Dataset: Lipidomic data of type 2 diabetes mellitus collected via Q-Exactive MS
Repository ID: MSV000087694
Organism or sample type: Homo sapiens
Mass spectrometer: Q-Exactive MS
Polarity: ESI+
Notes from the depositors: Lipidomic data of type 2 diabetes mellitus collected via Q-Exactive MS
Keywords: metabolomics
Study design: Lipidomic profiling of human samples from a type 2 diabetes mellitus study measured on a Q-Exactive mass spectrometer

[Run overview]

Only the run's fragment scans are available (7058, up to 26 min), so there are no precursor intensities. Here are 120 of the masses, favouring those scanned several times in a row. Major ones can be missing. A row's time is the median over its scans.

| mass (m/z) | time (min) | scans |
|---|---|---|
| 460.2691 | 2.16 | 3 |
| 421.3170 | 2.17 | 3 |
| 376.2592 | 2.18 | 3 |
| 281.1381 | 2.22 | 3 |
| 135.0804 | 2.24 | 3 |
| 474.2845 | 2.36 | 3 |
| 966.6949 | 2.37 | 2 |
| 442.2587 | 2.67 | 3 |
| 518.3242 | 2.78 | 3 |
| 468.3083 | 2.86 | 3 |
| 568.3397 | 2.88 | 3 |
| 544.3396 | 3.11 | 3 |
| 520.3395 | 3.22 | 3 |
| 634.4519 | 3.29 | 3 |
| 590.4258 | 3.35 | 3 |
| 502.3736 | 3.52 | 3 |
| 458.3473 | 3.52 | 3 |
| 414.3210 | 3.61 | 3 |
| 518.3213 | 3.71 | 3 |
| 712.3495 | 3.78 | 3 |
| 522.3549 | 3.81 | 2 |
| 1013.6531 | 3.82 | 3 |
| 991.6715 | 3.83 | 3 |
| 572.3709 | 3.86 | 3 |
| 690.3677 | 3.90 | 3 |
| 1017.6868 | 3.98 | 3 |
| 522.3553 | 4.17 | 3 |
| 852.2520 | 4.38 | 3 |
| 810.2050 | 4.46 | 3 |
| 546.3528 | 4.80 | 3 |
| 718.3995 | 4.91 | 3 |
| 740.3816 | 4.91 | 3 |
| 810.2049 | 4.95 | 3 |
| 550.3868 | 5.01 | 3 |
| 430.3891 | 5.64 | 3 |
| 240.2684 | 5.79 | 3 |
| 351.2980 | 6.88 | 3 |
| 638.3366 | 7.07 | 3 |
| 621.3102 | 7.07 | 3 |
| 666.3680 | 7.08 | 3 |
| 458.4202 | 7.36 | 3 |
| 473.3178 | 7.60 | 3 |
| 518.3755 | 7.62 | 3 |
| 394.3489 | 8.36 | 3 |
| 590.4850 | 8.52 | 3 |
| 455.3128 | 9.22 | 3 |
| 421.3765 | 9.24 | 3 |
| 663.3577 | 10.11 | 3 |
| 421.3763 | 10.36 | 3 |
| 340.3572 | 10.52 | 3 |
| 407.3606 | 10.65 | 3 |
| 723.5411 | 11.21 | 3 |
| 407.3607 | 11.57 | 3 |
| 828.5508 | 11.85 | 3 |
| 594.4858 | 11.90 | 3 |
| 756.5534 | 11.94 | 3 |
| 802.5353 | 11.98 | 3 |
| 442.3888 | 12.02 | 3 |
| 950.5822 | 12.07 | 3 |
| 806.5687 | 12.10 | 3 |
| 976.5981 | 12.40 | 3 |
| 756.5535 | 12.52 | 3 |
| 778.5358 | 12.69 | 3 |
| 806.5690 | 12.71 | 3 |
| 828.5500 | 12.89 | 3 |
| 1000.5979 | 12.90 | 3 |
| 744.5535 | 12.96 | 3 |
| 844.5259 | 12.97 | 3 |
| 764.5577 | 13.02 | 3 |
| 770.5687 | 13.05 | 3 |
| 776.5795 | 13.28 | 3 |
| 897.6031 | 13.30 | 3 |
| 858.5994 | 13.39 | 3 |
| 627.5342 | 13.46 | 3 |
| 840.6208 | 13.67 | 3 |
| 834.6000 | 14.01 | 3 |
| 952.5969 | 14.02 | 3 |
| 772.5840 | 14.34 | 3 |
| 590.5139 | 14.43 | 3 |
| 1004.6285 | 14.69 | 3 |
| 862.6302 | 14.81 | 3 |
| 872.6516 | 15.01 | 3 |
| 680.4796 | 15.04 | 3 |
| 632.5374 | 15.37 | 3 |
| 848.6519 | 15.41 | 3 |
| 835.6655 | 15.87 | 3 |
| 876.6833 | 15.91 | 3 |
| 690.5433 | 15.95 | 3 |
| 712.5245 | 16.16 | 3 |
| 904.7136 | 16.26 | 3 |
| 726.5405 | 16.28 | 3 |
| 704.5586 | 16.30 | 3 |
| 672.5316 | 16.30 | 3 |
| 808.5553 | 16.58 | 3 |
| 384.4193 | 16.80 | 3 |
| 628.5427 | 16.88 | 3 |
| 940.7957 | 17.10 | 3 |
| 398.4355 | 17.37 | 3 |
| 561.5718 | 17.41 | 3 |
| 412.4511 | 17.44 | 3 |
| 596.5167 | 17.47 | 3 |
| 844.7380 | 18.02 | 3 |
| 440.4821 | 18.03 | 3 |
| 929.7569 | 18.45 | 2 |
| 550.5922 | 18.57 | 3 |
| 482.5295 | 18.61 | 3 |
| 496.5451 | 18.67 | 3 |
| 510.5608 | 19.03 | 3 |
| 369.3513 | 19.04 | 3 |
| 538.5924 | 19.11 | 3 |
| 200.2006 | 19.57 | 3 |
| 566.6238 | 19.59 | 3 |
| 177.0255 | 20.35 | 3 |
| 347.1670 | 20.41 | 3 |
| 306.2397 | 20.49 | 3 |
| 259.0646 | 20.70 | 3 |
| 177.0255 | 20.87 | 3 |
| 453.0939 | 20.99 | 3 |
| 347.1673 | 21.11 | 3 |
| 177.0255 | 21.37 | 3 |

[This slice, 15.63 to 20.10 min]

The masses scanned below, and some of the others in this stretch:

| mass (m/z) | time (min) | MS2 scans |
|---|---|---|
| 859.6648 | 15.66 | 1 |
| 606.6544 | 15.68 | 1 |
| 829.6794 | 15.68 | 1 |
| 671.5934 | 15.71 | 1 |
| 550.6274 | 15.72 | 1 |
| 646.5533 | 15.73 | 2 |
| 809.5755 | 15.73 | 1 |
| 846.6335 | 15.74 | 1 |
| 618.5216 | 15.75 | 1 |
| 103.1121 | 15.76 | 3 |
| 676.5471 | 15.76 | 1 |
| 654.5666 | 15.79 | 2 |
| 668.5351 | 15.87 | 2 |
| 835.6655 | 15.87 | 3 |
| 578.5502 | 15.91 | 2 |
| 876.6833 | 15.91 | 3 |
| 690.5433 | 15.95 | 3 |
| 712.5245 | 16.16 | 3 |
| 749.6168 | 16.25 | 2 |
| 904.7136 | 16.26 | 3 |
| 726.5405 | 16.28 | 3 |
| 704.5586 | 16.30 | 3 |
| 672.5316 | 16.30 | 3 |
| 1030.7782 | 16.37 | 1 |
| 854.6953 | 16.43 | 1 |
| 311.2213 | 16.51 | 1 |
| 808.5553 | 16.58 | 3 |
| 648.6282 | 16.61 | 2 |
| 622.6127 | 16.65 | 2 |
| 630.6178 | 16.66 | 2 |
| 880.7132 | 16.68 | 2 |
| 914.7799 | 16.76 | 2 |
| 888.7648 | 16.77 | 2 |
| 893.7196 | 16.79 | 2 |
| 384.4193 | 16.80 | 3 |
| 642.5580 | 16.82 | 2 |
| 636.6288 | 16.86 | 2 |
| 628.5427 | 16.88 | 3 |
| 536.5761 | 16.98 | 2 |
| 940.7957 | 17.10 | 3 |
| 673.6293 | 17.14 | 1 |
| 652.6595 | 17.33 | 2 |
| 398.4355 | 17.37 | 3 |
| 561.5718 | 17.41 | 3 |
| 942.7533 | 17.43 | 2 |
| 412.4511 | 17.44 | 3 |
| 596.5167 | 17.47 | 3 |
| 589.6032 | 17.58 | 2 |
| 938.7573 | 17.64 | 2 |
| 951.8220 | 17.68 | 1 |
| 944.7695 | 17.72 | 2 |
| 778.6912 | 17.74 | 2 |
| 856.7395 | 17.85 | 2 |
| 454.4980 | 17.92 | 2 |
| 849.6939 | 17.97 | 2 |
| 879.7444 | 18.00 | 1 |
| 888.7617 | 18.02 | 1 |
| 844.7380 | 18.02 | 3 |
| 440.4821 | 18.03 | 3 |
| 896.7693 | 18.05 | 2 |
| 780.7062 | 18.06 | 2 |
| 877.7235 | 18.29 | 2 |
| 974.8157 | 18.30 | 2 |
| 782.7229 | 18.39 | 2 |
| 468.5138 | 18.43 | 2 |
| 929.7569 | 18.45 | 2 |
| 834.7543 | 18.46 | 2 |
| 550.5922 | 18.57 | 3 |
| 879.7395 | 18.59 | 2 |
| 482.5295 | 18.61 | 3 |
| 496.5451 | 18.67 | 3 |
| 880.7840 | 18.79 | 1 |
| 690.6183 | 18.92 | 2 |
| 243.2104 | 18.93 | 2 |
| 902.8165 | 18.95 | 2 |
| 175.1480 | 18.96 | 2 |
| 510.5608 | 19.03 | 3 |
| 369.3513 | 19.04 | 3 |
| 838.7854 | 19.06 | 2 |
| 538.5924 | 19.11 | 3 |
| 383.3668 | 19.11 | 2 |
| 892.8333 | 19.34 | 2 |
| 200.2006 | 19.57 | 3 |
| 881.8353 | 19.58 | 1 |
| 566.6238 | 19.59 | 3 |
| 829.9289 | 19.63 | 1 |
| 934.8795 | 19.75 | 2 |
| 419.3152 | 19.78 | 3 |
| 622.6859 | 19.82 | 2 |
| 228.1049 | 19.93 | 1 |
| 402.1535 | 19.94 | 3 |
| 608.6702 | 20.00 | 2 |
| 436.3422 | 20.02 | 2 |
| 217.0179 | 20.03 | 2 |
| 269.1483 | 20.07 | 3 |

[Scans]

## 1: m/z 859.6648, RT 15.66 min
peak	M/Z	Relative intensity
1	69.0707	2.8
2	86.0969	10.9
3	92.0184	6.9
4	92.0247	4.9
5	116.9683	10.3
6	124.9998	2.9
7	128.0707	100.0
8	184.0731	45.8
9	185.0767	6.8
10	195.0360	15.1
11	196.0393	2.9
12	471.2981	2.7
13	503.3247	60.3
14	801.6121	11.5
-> Fragments with one fitting formula: 128.0707 C6H10NO2+, 86.0969 C5H12N+.

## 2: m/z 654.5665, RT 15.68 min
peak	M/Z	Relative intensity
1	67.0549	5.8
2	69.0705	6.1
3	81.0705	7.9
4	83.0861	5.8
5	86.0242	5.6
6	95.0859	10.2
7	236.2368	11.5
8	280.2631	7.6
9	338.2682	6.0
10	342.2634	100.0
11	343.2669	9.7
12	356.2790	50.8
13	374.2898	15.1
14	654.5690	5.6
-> Ion formula probably C39H76NO6+. This ion alone may not settle the call.

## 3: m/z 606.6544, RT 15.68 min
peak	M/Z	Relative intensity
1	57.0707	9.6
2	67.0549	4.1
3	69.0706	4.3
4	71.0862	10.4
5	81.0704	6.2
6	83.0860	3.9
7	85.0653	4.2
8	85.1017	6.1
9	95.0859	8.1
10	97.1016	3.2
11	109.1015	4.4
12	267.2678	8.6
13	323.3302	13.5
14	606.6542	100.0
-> Fragments with one fitting formula: 109.1015 C8H13+, 95.0859 C7H11+, 85.1017 C6H13+, 81.0704 C6H9+, 71.0862 C5H11+.

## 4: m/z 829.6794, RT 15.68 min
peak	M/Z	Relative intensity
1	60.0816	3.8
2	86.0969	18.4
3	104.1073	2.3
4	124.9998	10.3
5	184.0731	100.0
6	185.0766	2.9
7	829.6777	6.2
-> Assigned product ions: 184.0731 C5H15NO4P+, 124.9998 C2H6O4P+, 86.0969 C5H12N+. Ion formula probably C47H94N2O7P+.

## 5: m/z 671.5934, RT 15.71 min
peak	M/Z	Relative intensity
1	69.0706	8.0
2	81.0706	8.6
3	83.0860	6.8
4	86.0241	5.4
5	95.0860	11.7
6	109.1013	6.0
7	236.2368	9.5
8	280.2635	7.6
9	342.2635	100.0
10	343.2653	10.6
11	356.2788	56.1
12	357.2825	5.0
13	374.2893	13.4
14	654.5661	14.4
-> Fragments with one fitting formula: 109.1013 C8H13+, 95.0860 C7H11+, 86.0241 C3H4NO2+, 83.0860 C6H11+.

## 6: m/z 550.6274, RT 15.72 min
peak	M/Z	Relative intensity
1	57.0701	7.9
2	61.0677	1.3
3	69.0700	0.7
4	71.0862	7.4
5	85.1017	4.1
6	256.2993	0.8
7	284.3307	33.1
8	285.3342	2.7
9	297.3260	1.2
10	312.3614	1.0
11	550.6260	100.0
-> Fragments with one fitting formula: 85.1017 C6H13+, 71.0862 C5H11+, 57.0701 C4H9+.

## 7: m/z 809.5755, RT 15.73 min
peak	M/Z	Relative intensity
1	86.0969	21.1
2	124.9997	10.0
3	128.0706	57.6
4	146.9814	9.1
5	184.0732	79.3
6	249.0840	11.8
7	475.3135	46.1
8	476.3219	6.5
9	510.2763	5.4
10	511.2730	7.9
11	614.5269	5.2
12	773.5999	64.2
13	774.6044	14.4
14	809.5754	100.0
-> Ion formula probably C43H83N2NaO8P+. This ion alone may not settle the call.

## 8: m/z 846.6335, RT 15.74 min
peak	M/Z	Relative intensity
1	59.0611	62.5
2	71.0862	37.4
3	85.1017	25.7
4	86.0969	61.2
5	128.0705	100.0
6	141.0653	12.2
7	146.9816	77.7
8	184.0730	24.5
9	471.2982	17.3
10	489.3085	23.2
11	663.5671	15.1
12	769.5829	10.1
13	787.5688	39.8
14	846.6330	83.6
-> Ion formula probably C48H90NNaO7P+.

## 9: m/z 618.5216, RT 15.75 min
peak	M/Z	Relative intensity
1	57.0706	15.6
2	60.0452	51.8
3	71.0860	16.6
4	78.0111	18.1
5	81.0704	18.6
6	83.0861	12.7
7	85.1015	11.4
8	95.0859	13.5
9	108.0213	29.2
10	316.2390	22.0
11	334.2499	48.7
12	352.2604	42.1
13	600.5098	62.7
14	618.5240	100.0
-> Fragments with one fitting formula: 95.0859 C7H11+, 85.1015 C6H13+, 83.0861 C6H11+, 81.0704 C6H9+, 71.0860 C5H11+.

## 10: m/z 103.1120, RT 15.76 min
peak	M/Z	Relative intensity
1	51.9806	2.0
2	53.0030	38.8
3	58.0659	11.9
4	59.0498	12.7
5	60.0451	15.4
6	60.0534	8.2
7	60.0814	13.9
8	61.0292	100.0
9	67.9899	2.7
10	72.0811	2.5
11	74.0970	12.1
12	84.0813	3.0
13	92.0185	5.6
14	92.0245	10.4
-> Fragments with one fitting formula: 74.0970 C4H12N+, 60.0814 C3H10N+.

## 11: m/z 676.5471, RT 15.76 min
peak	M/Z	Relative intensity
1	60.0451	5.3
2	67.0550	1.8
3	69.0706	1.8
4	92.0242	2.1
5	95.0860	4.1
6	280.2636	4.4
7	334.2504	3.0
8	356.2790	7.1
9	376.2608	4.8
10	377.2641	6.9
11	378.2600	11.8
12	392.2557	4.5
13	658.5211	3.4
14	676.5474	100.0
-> Fragments with one fitting formula: 95.0860 C7H11+, 92.0242 C4H2N3+.

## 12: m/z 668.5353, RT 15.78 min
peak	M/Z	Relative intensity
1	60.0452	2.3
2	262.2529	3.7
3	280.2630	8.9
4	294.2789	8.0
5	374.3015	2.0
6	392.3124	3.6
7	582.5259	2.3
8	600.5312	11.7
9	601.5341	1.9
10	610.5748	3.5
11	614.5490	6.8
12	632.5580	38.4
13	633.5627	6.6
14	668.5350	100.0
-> Likely inorganic or metal-containing ion. This scan alone may not settle the call.

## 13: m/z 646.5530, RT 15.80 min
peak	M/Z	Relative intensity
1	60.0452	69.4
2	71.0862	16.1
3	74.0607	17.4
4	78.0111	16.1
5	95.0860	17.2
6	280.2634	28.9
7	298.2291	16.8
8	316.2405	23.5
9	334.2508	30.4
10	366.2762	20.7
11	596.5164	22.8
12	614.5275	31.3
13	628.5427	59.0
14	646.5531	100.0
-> Losses from the precursor: CH4O to 614.5275. Fragments with one fitting formula: 95.0860 C7H11+, 74.0607 C3H8NO+.

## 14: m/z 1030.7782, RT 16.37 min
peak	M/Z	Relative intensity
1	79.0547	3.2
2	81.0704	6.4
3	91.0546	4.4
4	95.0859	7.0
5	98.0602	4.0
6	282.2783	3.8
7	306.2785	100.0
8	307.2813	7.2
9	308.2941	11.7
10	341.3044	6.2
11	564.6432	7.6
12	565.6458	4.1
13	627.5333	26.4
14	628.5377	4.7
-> Ion formula probably C61H109NO9P+.

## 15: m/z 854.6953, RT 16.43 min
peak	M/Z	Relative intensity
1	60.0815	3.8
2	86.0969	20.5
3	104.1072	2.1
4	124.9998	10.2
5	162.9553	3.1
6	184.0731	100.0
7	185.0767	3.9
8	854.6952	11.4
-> C50H97NO7P+; most likely C50H96NO7P as [M+H]+. No structure assigned. Class: Glycerophospholipids.

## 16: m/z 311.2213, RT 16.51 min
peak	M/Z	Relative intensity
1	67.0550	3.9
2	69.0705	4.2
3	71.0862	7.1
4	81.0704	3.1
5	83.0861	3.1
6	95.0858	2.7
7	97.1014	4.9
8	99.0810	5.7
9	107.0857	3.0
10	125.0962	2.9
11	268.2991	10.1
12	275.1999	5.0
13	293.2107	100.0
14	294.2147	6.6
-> Losses from the precursor: H2O to 293.2107. Peaks explained: 99.0810 C6H11O+, 71.0862 C5H11+. Ion formula C18H31O4+; adduct and structure open.

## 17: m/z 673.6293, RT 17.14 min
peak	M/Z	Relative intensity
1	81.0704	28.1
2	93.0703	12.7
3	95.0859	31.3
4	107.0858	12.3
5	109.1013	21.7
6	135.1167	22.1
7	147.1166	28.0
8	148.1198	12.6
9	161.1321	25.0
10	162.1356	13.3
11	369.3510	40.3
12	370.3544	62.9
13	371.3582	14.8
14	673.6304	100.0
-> Fragments with one fitting formula: 135.1167 C10H15+, 109.1013 C8H13+, 95.0859 C7H11+, 93.0703 C7H9+, 81.0704 C6H9+.

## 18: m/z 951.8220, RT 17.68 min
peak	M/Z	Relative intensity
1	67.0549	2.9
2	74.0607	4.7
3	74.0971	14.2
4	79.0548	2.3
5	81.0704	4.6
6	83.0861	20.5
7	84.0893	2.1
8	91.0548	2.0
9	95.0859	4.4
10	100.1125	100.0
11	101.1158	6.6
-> Ion formula probably C61H108NO6+. The selected precursor is its M+1 isotope peak.

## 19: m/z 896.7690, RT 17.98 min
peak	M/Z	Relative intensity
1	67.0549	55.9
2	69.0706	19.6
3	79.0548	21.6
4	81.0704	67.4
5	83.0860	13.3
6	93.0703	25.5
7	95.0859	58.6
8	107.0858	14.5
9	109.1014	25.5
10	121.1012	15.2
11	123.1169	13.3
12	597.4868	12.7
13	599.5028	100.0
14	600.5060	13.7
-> Fragments: 95.0859 C7H11+, 81.0704 C6H9+. [M+NH4]+ of TG 54:6, C57H98O6 (rule-based lipid annotation). Only the total of carbons and double bonds is known.

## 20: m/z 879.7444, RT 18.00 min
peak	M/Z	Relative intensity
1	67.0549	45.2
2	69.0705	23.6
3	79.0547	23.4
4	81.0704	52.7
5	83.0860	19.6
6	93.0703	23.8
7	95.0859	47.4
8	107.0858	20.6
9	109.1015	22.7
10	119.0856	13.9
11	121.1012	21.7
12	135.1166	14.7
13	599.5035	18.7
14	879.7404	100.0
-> Comes out with scan 19, and the two masses fit one molecule, C57H98O6, as [M+NH4]+ there and [M+H]+ here. Going by this scan only: Fragments with one fitting formula: 95.0859 C7H11+, 93.0703 C7H9+, 81.0704 C6H9+, 79.0547 C6H7+, 69.0705 C5H9+.

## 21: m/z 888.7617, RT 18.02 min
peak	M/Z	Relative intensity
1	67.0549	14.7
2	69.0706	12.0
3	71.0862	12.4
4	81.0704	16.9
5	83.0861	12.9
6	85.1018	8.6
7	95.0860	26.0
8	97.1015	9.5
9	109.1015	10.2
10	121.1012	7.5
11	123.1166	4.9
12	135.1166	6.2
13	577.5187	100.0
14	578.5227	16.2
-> Ion formula C55H102NO7+; adduct and structure open.

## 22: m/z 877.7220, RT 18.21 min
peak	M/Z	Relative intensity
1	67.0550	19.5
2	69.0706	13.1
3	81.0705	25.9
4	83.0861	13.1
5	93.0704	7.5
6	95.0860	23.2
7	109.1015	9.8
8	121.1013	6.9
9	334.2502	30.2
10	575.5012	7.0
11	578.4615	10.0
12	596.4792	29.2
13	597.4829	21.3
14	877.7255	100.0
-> Assigned ions: 95.0860 C7H11+, 81.0705 C6H9+. Ion formula probably C55H98NaO6+.

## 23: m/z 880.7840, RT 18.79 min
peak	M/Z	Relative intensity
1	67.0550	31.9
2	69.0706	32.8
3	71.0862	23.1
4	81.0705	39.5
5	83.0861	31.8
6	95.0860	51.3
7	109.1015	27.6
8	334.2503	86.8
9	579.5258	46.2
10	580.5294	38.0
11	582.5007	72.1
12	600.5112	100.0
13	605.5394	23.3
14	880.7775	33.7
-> Fragments with one fitting formula: 109.1015 C8H13+, 95.0860 C7H11+, 83.0861 C6H11+, 81.0705 C6H9+, 71.0862 C5H11+.

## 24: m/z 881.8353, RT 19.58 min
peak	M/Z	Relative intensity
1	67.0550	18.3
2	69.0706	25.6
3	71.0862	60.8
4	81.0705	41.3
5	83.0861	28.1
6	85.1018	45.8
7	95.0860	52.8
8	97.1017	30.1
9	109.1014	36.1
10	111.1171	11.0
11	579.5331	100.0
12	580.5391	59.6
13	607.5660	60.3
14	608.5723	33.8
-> Ion formula C55H110NO6+; adduct and structure open. Class: Glycerolipids. The selected precursor is its M+1 isotope peak.

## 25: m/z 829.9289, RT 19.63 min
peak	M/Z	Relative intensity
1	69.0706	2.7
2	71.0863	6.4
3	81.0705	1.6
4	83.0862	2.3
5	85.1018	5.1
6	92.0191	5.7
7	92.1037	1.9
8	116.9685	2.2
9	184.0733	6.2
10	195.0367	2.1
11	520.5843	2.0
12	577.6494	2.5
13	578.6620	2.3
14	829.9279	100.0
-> Fragments with one fitting formula: 85.1018 C6H13+, 83.0862 C6H11+, 81.0705 C6H9+.

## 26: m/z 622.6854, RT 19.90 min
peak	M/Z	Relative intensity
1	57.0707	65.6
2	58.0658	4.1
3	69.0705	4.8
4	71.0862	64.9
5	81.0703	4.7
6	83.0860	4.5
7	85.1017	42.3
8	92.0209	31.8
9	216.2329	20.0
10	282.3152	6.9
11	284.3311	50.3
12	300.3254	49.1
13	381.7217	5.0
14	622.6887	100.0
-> Assigned product ions: 284.3311 C19H42N+, 85.1017 C6H13+, 71.0862 C5H11+, 57.0707 C4H9+. Ion formula probably C42H88NO+.

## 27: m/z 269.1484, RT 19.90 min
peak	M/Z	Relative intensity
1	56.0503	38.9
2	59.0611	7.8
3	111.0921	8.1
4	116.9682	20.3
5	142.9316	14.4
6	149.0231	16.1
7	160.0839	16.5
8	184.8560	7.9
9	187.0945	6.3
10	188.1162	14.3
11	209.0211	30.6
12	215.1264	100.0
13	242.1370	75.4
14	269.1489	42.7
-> Fragments with one fitting formula: 111.0921 C6H11N2+.

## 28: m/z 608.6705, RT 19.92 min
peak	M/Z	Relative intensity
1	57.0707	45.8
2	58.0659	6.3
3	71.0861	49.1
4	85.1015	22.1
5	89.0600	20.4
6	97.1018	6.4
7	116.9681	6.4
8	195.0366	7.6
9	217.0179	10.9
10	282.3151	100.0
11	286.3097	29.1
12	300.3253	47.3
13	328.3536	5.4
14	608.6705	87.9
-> Fragment formulas: 85.1015 C6H13+, 71.0861 C5H11+, 57.0707 C4H9+. Ion formula probably C41H86NO+.

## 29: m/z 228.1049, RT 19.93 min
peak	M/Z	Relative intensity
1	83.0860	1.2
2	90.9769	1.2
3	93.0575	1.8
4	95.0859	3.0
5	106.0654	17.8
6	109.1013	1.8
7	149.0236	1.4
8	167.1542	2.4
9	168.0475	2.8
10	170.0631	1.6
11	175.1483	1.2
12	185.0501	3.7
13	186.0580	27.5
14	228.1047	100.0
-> Losses from the precursor: C3H6 to 186.0580. Ion formula probably C11H18NO2S+. This spectrum alone may not be enough to confirm it.

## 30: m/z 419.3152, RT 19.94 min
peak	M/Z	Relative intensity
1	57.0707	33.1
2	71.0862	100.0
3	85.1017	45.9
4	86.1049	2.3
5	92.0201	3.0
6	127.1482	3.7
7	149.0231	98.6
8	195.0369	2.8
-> C26H43O4+; most likely C26H42O4 as [M+H]+. No structure assigned. Class: Benzene and substituted derivatives.

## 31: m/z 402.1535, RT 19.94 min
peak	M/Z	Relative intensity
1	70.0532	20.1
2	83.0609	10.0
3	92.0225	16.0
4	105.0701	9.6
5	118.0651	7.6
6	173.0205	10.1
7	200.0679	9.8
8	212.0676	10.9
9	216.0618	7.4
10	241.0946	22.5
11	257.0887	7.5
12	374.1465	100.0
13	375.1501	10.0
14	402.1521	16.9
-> Fragments with one fitting formula: 118.0651 C8H8N+, 105.0701 C8H9+, 83.0609 C4H7N2+. Ranked ion formulas (unconfirmed): C15H22ClN9NaO+ 0.32.

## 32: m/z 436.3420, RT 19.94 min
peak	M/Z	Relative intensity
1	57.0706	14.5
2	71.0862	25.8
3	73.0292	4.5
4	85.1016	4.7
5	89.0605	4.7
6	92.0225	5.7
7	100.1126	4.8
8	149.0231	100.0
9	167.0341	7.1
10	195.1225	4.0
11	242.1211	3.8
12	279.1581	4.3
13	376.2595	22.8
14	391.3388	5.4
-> [M+NH4]+ of C26H42O4; a weak lead is Diisononyl phthalate, CC(C)CCCCCCOC(=O)c1ccccc1C(=O)OCCCCCCC(C)C or something close to it. Class: Benzene and substituted derivatives.

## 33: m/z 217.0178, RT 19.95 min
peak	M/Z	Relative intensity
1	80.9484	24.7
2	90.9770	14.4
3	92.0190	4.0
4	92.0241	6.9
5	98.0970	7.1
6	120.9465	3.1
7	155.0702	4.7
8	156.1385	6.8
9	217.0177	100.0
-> Likely inorganic or metal-containing ion. This scan alone may not settle the call.

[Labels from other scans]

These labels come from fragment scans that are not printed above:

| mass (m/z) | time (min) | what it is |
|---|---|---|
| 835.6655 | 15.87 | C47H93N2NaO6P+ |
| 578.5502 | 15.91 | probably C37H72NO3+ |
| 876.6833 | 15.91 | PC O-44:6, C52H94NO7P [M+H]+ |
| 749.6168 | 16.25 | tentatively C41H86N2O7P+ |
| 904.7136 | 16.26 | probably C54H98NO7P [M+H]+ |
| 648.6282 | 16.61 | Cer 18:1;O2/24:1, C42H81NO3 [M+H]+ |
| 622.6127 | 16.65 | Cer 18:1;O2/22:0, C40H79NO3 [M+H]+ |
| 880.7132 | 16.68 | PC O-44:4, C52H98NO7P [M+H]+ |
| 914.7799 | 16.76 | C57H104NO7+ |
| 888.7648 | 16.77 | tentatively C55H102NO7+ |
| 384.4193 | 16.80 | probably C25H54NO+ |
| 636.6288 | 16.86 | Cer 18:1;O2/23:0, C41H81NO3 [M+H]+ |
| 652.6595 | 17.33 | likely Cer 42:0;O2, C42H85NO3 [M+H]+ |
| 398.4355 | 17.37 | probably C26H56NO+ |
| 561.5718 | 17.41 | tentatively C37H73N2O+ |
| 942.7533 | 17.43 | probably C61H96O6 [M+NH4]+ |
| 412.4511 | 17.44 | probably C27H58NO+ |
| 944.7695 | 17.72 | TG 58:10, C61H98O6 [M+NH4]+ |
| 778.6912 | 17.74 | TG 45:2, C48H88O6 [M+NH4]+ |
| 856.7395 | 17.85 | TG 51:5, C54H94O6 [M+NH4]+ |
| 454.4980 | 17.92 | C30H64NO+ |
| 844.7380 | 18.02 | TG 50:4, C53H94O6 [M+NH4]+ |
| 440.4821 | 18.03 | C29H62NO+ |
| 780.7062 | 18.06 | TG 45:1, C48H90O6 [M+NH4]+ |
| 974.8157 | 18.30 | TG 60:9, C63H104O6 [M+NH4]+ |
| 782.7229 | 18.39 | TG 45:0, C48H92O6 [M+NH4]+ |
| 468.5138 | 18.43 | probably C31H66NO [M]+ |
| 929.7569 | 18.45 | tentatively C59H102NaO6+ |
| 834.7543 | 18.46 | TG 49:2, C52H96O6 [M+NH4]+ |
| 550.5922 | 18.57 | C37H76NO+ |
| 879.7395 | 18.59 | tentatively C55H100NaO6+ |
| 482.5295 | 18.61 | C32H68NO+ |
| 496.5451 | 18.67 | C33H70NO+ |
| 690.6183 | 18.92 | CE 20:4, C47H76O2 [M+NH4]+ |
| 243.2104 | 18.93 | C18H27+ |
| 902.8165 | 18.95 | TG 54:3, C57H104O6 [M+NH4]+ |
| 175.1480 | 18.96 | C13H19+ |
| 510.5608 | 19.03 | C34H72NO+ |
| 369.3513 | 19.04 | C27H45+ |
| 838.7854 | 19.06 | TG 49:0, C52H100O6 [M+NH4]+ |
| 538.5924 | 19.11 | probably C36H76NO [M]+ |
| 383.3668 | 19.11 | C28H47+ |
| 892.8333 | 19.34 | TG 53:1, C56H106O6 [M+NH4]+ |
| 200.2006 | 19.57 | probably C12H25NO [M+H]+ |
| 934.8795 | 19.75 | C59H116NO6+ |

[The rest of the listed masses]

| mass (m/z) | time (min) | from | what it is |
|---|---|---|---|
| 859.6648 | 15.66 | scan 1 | unassigned |
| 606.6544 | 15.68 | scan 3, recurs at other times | unassigned (perhaps background, or a peak's tail) |
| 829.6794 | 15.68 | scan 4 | tentatively C47H94N2O7P+ |
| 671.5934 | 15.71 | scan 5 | unassigned |
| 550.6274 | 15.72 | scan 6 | unassigned |
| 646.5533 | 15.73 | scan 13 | unassigned |
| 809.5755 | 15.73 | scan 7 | tentatively C43H83N2NaO8P+ |
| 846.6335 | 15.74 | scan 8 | tentatively C48H90NNaO7P+ |
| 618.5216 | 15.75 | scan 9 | unassigned |
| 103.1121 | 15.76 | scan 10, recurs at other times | unassigned (perhaps background, or a peak's tail) |
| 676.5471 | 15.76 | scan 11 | unassigned |
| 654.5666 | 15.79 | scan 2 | tentatively C39H76NO6+ |
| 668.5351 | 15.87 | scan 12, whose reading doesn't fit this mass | unassigned |
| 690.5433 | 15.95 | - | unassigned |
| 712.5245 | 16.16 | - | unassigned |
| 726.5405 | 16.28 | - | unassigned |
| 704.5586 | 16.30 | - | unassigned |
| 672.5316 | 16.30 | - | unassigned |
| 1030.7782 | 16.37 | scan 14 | tentatively C61H109NO9P+ |
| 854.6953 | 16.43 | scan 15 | probably C50H96NO7P [M+H]+ |
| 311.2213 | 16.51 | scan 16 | probably C18H31O4+ |
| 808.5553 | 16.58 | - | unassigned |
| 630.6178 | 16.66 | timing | probably [M+H-H2O]+ of the molecule that gives 648.6282 (Cer 18:1;O2/24:1) |
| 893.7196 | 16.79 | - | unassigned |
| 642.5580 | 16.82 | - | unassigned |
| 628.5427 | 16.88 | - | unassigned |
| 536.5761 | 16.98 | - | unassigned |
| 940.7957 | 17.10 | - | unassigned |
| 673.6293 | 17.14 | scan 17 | unassigned |
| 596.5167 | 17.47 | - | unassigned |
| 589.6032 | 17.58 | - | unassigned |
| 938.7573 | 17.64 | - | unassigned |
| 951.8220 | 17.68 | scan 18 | perhaps an isotope peak of C61H108NO6+ |
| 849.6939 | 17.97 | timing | probably [M+Na]+ of the molecule that gives 844.7380 (TG 50:4) |
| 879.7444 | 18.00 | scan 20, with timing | probably [M+H]+ of the molecule that gives 896.7693 (TG 54:6) |
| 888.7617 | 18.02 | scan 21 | probably C55H102NO7+ |
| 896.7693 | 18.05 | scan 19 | TG 54:6, C57H98O6 [M+NH4]+ |
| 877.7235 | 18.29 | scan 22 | tentatively C55H98NaO6+ |
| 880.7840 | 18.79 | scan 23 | unassigned |
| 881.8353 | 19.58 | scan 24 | perhaps an isotope peak of C55H110NO6+ |
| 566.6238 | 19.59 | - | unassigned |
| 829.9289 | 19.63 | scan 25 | unassigned |
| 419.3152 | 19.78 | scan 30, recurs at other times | probably C26H42O4 [M+H]+ (perhaps background, or a peak's tail) |
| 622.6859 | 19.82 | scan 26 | tentatively C42H88NO+ |
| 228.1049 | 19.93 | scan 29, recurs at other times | tentatively C11H18NO2S+ (perhaps background, or a peak's tail) |
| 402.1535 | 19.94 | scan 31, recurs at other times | unassigned (perhaps background, or a peak's tail) |
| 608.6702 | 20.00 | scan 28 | tentatively C41H86NO+ |
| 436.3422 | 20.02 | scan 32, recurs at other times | tentatively Diisononyl phthalate or an isomer, C26H42O4 [M+NH4]+, usually a lab contaminant (perhaps background, or a peak's tail) |
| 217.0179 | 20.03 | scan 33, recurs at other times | probably an inorganic or metal-containing ion (perhaps background, or a peak's tail) |
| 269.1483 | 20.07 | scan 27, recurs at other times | unassigned (perhaps background, or a peak's tail) |

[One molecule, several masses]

- At 16.61 min, 2 masses probably come from one molecule, Cer 18:1;O2/24:1 (C42H81NO3): 648.6282 [M+H]+ and 630.6178 [M+H-H2O]+.
- At 18.02 min, 2 masses probably come from one molecule, TG 50:4 (C53H94O6): 844.7380 [M+NH4]+ and 849.6939 [M+Na]+.
- At 18.05 min, 2 masses probably come from one molecule, TG 54:6 (C57H98O6): 896.7693 [M+NH4]+ and 879.7444 [M+H]+.